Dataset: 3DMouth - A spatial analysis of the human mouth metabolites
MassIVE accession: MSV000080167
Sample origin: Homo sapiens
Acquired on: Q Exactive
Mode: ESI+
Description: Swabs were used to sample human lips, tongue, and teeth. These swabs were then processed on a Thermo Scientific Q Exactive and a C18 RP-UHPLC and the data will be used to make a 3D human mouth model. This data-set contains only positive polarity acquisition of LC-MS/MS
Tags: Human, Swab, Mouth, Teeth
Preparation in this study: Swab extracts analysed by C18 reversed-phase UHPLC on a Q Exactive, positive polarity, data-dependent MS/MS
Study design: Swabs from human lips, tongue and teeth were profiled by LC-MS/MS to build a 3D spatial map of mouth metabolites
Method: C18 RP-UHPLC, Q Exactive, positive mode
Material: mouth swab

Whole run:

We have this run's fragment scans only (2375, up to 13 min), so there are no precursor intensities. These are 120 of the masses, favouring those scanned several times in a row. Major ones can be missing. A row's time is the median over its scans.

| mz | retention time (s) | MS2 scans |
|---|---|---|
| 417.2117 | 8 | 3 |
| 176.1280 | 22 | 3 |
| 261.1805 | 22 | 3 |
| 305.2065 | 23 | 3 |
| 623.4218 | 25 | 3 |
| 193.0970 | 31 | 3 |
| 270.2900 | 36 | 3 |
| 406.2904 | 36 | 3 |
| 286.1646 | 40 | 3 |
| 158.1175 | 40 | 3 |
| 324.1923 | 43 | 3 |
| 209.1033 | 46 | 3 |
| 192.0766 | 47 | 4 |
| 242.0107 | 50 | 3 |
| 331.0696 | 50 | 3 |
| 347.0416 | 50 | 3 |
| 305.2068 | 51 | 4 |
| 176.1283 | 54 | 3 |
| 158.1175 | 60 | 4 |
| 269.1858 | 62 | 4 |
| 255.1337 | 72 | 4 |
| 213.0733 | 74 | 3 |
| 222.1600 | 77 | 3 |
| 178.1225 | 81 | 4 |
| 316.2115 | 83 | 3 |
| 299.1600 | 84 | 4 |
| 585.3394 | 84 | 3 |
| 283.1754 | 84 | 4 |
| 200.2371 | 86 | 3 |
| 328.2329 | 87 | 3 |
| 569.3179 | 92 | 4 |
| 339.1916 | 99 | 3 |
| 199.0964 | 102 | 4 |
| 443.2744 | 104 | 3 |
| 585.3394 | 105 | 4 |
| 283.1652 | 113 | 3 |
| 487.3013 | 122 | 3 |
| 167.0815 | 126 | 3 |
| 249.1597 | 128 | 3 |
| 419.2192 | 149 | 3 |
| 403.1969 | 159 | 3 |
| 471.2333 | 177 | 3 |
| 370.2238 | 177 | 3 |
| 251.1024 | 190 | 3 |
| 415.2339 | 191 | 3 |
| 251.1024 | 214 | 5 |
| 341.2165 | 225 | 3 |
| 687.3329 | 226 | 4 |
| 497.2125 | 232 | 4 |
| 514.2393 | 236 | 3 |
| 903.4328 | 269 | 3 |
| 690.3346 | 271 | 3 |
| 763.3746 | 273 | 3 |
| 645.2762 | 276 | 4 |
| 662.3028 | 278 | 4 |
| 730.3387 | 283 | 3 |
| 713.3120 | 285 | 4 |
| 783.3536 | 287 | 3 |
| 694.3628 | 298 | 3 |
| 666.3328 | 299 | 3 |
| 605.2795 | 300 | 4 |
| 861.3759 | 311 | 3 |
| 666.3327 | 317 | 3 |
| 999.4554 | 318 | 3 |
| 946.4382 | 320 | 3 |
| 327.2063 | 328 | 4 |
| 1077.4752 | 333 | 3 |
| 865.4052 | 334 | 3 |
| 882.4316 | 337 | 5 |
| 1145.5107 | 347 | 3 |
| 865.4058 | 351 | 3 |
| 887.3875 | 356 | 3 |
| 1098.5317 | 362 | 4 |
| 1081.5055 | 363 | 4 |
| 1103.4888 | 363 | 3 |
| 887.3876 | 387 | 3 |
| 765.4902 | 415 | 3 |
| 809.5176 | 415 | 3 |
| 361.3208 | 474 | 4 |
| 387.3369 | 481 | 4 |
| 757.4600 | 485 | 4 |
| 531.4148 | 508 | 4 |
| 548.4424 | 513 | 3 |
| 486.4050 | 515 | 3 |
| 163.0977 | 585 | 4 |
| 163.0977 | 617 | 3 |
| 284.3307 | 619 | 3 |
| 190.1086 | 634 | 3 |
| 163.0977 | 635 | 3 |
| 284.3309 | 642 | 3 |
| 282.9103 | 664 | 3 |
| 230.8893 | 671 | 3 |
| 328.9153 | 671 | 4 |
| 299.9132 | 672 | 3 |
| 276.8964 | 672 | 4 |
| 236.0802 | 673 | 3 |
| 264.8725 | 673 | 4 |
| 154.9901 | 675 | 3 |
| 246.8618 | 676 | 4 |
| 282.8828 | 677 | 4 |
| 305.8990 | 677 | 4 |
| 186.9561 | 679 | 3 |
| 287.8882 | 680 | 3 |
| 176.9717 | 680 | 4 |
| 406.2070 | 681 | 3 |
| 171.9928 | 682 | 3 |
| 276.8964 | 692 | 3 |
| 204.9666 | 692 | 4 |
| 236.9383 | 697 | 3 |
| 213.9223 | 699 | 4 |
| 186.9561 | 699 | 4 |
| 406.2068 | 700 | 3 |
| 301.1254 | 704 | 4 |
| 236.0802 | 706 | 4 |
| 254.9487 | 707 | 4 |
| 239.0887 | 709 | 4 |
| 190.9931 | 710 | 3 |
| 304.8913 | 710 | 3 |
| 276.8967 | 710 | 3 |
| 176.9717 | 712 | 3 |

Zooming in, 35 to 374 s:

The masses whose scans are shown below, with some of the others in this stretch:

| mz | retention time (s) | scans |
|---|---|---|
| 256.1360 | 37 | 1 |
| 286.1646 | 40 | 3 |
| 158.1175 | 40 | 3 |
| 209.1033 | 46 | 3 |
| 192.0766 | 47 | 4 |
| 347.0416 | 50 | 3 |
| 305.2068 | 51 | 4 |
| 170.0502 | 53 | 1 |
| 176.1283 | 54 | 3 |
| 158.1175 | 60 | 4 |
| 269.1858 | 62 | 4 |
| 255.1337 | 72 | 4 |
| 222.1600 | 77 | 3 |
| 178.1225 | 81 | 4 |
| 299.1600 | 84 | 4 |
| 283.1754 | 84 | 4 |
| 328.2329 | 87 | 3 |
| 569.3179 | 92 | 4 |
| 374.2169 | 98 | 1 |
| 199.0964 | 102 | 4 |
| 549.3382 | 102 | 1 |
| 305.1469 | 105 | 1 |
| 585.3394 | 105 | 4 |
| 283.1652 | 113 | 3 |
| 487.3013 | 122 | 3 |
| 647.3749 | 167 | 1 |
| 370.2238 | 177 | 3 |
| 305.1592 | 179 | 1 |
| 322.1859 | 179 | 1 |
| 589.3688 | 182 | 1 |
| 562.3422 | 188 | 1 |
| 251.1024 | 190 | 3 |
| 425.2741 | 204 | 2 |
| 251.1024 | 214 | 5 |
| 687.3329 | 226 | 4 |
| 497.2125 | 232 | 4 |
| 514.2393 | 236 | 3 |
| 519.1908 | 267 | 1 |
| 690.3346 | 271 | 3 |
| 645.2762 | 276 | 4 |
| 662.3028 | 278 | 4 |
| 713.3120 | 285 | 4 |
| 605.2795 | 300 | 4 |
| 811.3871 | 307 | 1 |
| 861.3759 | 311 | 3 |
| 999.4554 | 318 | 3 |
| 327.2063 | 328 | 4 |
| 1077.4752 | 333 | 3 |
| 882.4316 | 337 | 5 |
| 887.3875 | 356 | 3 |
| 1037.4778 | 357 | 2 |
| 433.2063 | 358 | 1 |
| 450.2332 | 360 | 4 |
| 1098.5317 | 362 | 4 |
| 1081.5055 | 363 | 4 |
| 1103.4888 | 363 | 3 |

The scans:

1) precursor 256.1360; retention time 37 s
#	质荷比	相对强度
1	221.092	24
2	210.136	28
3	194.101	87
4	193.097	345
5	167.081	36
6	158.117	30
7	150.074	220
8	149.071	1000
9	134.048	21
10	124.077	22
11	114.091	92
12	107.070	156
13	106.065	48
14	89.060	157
Fragments with one fitting formula: 89.060 C4H9O2+. Possible markers: 89.060 (polyethylene glycol unit). No formula scored well. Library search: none.

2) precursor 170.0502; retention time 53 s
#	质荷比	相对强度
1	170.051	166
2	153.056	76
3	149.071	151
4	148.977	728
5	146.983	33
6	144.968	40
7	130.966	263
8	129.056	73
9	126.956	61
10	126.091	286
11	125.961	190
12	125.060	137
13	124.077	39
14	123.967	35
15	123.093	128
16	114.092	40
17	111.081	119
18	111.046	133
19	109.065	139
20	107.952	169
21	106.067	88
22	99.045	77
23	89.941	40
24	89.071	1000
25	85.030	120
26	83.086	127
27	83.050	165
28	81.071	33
No formula scored well. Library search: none.

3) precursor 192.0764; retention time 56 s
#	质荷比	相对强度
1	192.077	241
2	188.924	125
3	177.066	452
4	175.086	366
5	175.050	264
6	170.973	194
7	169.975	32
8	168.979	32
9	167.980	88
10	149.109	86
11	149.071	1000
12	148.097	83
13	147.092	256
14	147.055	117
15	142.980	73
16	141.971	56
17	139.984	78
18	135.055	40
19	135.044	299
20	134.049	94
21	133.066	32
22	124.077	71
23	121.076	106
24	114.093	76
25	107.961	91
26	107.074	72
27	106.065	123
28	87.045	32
Ion C9H10N3O2+, likely [M+H]+ of C9H9N3O2; structure open. Estimated probability 0.86.
Peak assignments:
192.077 C9H10N3O2+ (precursor)
175.050 C9H7N2O2+ loss of NH3
149.071 C8H9N2O+ loss of HNCO
147.055 C8H7N2O+ loss of CH3NO
135.044 C8H7O2+ loss of CH3N3
124.077 C7H10NO+ loss of C2N2O
121.076 C7H9N2+ loss of C2HNO2
106.065 C7H8N+ loss of C2H2N2O2

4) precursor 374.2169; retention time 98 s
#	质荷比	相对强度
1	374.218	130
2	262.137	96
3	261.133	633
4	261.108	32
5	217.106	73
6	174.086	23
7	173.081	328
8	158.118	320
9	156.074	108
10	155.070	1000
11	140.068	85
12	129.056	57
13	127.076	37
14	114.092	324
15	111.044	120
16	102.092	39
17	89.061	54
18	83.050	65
Formula candidates: C18H32NO7+, score 0.18; C16H33NNaO7+, score 0.10. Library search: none.

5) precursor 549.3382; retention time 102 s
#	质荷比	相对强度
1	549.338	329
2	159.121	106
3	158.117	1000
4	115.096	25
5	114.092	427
Formula candidates: C30H49N2O5S+, score 0.33. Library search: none.

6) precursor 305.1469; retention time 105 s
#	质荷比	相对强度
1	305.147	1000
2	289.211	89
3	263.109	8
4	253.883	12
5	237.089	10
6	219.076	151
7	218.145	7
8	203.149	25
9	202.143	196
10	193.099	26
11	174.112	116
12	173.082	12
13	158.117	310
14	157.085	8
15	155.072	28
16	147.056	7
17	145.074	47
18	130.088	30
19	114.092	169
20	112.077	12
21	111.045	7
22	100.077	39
Ion C14H22N2NaO4+, likely [M+Na]+ of C14H22N2O4; structure open. Another ion of the same compound would help confirm this. Estimated probability 0.72.
Peak assignments:
305.147 C14H22N2NaO4+ (precursor)
174.112 C8H16NO3+
158.117 C8H16NO2+
145.074 C7H10N2Na+
130.088 C6H12NO2+
114.092 C6H12NO+
100.077 C5H10NO+

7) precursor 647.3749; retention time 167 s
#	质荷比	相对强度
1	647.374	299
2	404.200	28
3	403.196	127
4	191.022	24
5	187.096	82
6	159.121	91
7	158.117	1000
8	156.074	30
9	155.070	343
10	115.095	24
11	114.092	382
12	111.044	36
Formula candidates: C35H55N2O7S+, score 0.11. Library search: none.

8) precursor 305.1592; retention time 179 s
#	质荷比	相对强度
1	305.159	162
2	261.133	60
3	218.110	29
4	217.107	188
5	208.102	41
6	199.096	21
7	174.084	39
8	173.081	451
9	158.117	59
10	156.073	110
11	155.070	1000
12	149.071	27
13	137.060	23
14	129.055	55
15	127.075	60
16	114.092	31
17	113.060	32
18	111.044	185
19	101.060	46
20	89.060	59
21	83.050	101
Ion C14H25O7+, likely [M+H]+ of C14H24O7; structure open. Estimated probability 0.87.
Peak assignments:
305.159 C14H25O7+ (precursor)
129.055 C6H9O3+
127.075 C7H11O2+
111.044 C6H7O2+
101.060 C5H9O2+
89.060 C4H9O2+
83.050 C5H7O+
Structure candidates, most likely first:
1,4,7,10,13-pentaoxacyclononadecane-14,19-dione, O=C1CCCCC(=O)OCCOCCOCCOCCO1 as [M+H]+ 37%
bis[2-(2-hydroxyethoxy)ethyl] hexanedioate, O=C(CCCCC(=O)OCCOCCO)OCCOCCO as [M+H-H2O]+ 8%
other 55%

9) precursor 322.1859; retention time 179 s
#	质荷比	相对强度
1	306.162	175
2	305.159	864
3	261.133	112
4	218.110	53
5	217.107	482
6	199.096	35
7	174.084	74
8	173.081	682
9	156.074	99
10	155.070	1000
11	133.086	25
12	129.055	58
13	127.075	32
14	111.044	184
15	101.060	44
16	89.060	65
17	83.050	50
Appears at about the same time as scan 8, and together they fit one molecule, C14H24O7, as [M+H]+ there and [M+NH4]+ here. [M+NH4]+ of C14H24O7; best candidate, uncertain: 1,4,7,10,13-pentaoxacyclononadecane-14,19-dione, O=C1CCCCC(=O)OCCOCCOCCOCCO1. Estimated probability 0.53.
Peak assignments:
305.159 C14H25O7+ loss of NH3
261.133 C12H21O6+ loss of C2H7NO
217.107 C10H17O5+
129.055 C6H9O3+
111.044 C6H7O2+
101.060 C5H9O2+
89.060 C4H9O2+
83.050 C5H7O+
Structure candidates for C14H24O7 [M+NH4]+, most likely first:
1,4,7,10,13-pentaoxacyclononadecane-14,19-dione, O=C1CCCCC(=O)OCCOCCOCCOCCO1 53%
other 47%

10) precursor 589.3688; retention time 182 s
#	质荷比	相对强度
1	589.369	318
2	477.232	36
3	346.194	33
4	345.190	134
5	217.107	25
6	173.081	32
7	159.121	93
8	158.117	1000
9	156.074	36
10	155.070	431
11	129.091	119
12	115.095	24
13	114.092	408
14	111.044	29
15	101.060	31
Formula candidates: C33H53N2O5S+, score 0.24. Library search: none.

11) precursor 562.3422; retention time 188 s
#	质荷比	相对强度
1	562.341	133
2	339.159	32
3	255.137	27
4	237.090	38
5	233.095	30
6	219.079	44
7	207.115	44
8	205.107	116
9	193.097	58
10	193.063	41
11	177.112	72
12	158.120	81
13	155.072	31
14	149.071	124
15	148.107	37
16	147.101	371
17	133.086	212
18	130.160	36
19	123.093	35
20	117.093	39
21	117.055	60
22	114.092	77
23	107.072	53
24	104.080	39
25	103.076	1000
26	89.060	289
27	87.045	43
Ion C24H52NO13+, likely [M+NH4]+ of C24H48O13; structure open. Estimated probability 0.90. Likely class: Carboxylic acids and derivatives.
Peak assignments:
562.341 C24H52NO13+ (precursor)
177.112 C8H17O4+
147.101 C7H15O3+
133.086 C6H13O3+
117.055 C5H9O3+
103.076 C5H11O2+
89.060 C4H9O2+
87.045 C4H7O2+
Structure candidates for C24H48O13 [M+NH4]+, most likely first:
COCCOCCOCCOCCOCCOCCOCCOCCOCCOCCOCCC(=O)O 16%
COCCOCCOCCOCCOCCOCCOCCOCCOCCOCCOCC(=O)OC 15%
COCCOCCOCCOCCOCCOCCOCCOCCOCCOCCOCCOC=O (in silico) 13%
other 56%

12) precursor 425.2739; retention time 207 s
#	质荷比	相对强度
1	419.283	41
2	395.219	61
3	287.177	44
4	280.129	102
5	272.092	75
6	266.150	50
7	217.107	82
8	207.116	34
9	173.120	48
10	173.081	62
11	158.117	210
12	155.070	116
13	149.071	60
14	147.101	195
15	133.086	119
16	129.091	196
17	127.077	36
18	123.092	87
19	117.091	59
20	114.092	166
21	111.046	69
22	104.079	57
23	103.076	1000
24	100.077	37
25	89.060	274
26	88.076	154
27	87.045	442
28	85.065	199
Ion C20H41O9+, likely [M+H]+ of C20H40O9; structure open. Estimated probability 0.88. Likely class: Organooxygen compounds.
Peak assignments:
217.107 C10H17O5+
147.101 C7H15O3+
133.086 C6H13O3+
129.091 C7H13O2+
117.091 C6H13O2+
111.046 C6H7O2+
103.076 C5H11O2+
89.060 C4H9O2+
87.045 C4H7O2+
85.065 C5H9O+
Structure candidates for C20H40O9 [M+H]+, most likely first:
C=CCOCCOCCOCCOCCOCCOCCOCCOCCOC 47%
C=C(C)OCCOCCOCCOCCOCCOCCOCCOCCOC (in silico) 3%
other 50%

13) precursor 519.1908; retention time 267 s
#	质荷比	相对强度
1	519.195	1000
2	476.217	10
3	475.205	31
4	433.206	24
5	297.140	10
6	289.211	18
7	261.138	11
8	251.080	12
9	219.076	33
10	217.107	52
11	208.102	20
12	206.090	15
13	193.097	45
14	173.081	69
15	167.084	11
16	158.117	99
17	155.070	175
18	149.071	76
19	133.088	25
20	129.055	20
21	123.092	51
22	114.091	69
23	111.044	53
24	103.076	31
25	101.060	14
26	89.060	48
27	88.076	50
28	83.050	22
Fragments with one fitting formula: 123.092 C7H11N2+, 101.060 C5H9O2+, 89.060 C4H9O2+, 88.076 C4H10NO+, 83.050 C5H7O+. Possible markers: 89.060 (polyethylene glycol unit). No formula scored well. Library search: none.

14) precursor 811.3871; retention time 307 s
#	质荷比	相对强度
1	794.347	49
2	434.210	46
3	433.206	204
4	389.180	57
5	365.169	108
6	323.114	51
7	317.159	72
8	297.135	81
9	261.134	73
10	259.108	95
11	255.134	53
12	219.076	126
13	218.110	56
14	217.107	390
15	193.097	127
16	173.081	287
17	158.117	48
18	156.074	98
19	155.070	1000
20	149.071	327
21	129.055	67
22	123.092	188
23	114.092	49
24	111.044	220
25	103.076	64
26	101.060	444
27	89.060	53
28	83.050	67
Fragments with one fitting formula: 123.092 C7H11N2+, 103.076 C5H11O2+, 89.060 C4H9O2+, 83.050 C5H7O+. No formula scored well. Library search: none.

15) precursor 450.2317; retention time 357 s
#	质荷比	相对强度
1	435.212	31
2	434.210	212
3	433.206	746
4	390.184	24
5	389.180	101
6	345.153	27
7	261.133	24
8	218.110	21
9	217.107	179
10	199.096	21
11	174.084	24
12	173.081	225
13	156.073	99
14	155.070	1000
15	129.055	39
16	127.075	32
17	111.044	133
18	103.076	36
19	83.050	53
[M+NH4]+ of C20H32O10, probably 1,4,7,14,17,20-hexaoxacyclohexacosane-8,13,21,26-tetrone, O=C1CCCCC(=O)OCCOCCOC(=O)CCCCC(=O)OCCOCCO1. Estimated probability 0.74. Likely class: Carboxylic acids and derivatives.
Peak assignments:
111.044 C6H7O2+
83.050 C5H7O+
Structure candidates for C20H32O10 [M+NH4]+, most likely first:
1,4,7,14,17,20-hexaoxacyclohexacosane-8,13,21,26-tetrone, O=C1CCCCC(=O)OCCOCCOC(=O)CCCCC(=O)OCCOCCO1 74%
other 26%

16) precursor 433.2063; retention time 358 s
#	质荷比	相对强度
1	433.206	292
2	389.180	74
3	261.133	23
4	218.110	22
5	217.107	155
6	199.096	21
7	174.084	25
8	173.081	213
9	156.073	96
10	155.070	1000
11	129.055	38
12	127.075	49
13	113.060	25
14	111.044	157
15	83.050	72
[M+H]+ of C20H32O10; best candidate, uncertain: 1,4,7,14,17,20-hexaoxacyclohexacosane-8,13,21,26-tetrone, O=C1CCCCC(=O)OCCOCCOC(=O)CCCCC(=O)OCCOCCO1. Estimated probability 0.67. Likely class: Carboxylic acids and derivatives.
Peak assignments:
433.206 C20H33O10+ (precursor)
127.075 C7H11O2+
111.044 C6H7O2+
83.050 C5H7O+
Structure candidates for C20H32O10 [M+H]+, most likely first:
1,4,7,14,17,20-hexaoxacyclohexacosane-8,13,21,26-tetrone, O=C1CCCCC(=O)OCCOCCOC(=O)CCCCC(=O)OCCOCCO1 67%
other 33%

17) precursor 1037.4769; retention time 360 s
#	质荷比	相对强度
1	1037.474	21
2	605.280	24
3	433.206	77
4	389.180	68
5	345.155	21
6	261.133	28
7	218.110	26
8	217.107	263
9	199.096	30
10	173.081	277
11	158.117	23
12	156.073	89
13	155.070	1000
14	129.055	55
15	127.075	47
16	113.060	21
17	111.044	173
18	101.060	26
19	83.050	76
Tentative composition C48H77O24+. Estimated probability 0.85.
Peak assignments:
1037.474 C48H77O24+ (precursor)
433.206 C20H33O10+
389.180 C18H29O9+
129.055 C6H9O3+
127.075 C7H11O2+
111.044 C6H7O2+
83.050 C5H7O+

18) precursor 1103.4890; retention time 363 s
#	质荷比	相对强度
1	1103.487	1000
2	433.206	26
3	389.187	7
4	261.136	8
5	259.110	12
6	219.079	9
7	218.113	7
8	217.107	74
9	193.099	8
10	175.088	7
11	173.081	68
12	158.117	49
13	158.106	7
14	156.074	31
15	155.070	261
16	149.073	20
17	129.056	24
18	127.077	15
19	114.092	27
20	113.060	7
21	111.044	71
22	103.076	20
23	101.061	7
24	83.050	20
Fragments with one fitting formula: 129.056 C6H9O3+, 103.076 C5H11O2+, 83.050 C5H7O+. No formula scored well. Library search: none.

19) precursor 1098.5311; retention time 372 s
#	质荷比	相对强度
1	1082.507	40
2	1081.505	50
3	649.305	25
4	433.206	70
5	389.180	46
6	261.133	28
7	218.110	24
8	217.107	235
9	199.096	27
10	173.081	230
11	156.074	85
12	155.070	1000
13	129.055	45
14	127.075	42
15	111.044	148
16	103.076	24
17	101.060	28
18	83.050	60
Ion C50H84NO25+, likely [M+NH4]+ of C50H80O25; structure open. Estimated probability 0.75.
Peak assignments:
1081.505 C50H81O25+ loss of NH3
389.180 C18H29O9+
217.107 C10H17O5+
129.055 C6H9O3+
127.075 C7H11O2+
111.044 C6H7O2+
83.050 C5H7O+

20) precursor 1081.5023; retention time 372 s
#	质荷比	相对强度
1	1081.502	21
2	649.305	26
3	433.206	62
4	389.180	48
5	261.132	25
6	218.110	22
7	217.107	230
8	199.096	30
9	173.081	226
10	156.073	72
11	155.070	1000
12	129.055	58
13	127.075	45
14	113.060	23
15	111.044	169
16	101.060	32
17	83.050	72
Appears at about the same time as scan 19, and together they fit one molecule, C50H80O25, as [M+NH4]+ there and [M+H]+ here. That would make the ion C50H81O25+.
Peak assignments:
1081.502 C50H81O25+ (precursor)
433.206 C20H33O10+
129.055 C6H9O3+
127.075 C7H11O2+
111.044 C6H7O2+
83.050 C5H7O+

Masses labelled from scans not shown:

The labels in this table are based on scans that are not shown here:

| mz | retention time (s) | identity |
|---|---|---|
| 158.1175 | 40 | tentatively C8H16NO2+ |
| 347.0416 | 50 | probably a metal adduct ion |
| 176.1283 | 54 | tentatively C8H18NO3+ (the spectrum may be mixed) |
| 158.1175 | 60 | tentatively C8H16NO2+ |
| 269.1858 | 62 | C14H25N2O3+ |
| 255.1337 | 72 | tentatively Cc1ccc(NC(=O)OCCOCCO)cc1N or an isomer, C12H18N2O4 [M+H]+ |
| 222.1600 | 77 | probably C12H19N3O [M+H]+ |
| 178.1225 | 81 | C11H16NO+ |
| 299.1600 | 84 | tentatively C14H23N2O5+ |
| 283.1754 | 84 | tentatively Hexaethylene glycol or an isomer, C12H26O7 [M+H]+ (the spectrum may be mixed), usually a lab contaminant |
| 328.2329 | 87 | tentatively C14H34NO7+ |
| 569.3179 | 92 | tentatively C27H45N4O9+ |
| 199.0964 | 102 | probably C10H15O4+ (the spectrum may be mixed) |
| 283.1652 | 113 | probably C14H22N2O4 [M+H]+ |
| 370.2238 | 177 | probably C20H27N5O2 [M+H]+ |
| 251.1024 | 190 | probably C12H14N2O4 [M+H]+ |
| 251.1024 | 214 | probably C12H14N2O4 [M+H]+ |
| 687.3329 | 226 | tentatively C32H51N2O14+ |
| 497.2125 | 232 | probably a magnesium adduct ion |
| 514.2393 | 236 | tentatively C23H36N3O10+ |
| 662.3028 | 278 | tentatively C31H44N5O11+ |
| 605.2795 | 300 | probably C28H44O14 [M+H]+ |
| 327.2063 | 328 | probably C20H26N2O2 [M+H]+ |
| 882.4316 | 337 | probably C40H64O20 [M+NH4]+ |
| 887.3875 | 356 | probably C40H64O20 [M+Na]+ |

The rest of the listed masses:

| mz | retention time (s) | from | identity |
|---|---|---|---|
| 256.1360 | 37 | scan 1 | not assigned |
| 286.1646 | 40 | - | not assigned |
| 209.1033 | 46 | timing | probably [M+NH4]+ of the molecule that gives 192.0766 (C9H9N3O2) |
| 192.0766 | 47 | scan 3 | probably C9H9N3O2 [M+H]+ |
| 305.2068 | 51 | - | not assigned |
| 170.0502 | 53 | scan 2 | not assigned |
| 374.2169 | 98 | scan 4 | not assigned |
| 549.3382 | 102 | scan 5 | not assigned |
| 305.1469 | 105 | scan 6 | probably C14H22N2O4 [M+Na]+ |
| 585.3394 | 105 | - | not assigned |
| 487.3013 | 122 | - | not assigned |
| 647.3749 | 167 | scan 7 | not assigned |
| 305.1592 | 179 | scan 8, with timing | probably [M+H]+ of the molecule that gives 322.1859 (C14H24O7), usually a lab contaminant |
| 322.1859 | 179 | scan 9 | tentatively 1,4,7,10,13-pentaoxacyclononadecane-14,19-dione, C14H24O7 [M+NH4]+, usually a lab contaminant |
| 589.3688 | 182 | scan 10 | not assigned |
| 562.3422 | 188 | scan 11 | probably C24H48O13 [M+NH4]+ |
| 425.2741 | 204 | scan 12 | probably C20H40O9 [M+H]+ |
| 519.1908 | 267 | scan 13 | not assigned |
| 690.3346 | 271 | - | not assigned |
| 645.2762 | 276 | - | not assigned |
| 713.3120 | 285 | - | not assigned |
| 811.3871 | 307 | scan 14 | not assigned |
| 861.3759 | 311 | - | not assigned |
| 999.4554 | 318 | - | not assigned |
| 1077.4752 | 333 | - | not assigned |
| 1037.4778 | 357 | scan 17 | tentatively C48H77O24+ |
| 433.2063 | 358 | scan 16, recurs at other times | tentatively 1,4,7,14,17,20-hexaoxacyclohexacosane-8,13,21,26-tetrone, C20H32O10 [M+H]+, usually a lab contaminant (perhaps background, or a peak's tail) |
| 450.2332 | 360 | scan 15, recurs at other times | likely 1,4,7,14,17,20-hexaoxacyclohexacosane-8,13,21,26-tetrone, C20H32O10 [M+NH4]+, usually a lab contaminant (perhaps background, or a peak's tail) |
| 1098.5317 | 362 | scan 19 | probably C50H80O25 [M+NH4]+ |
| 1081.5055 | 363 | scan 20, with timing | probably [M+H]+ of the molecule that gives 1098.5317 (C50H80O25) |
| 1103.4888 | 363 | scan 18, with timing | probably [M+Na]+ of the molecule that gives 1098.5317 (C50H80O25) |

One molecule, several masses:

- At 47 s, 2 masses probably come from one molecule, C9H9N3O2: 192.0766 [M+H]+ and 209.1033 [M+NH4]+.
- At 179 s, 2 masses probably come from one molecule, tentatively 1,4,7,10,13-pentaoxacyclononadecane-14,19-dione (C14H24O7), usually a lab contaminant: 322.1859 [M+NH4]+ and 305.1592 [M+H]+.
- At 362 s, 3 masses probably come from one molecule, C50H80O25: 1098.5317 [M+NH4]+, 1081.5055 [M+H]+ and 1103.4888 [M+Na]+.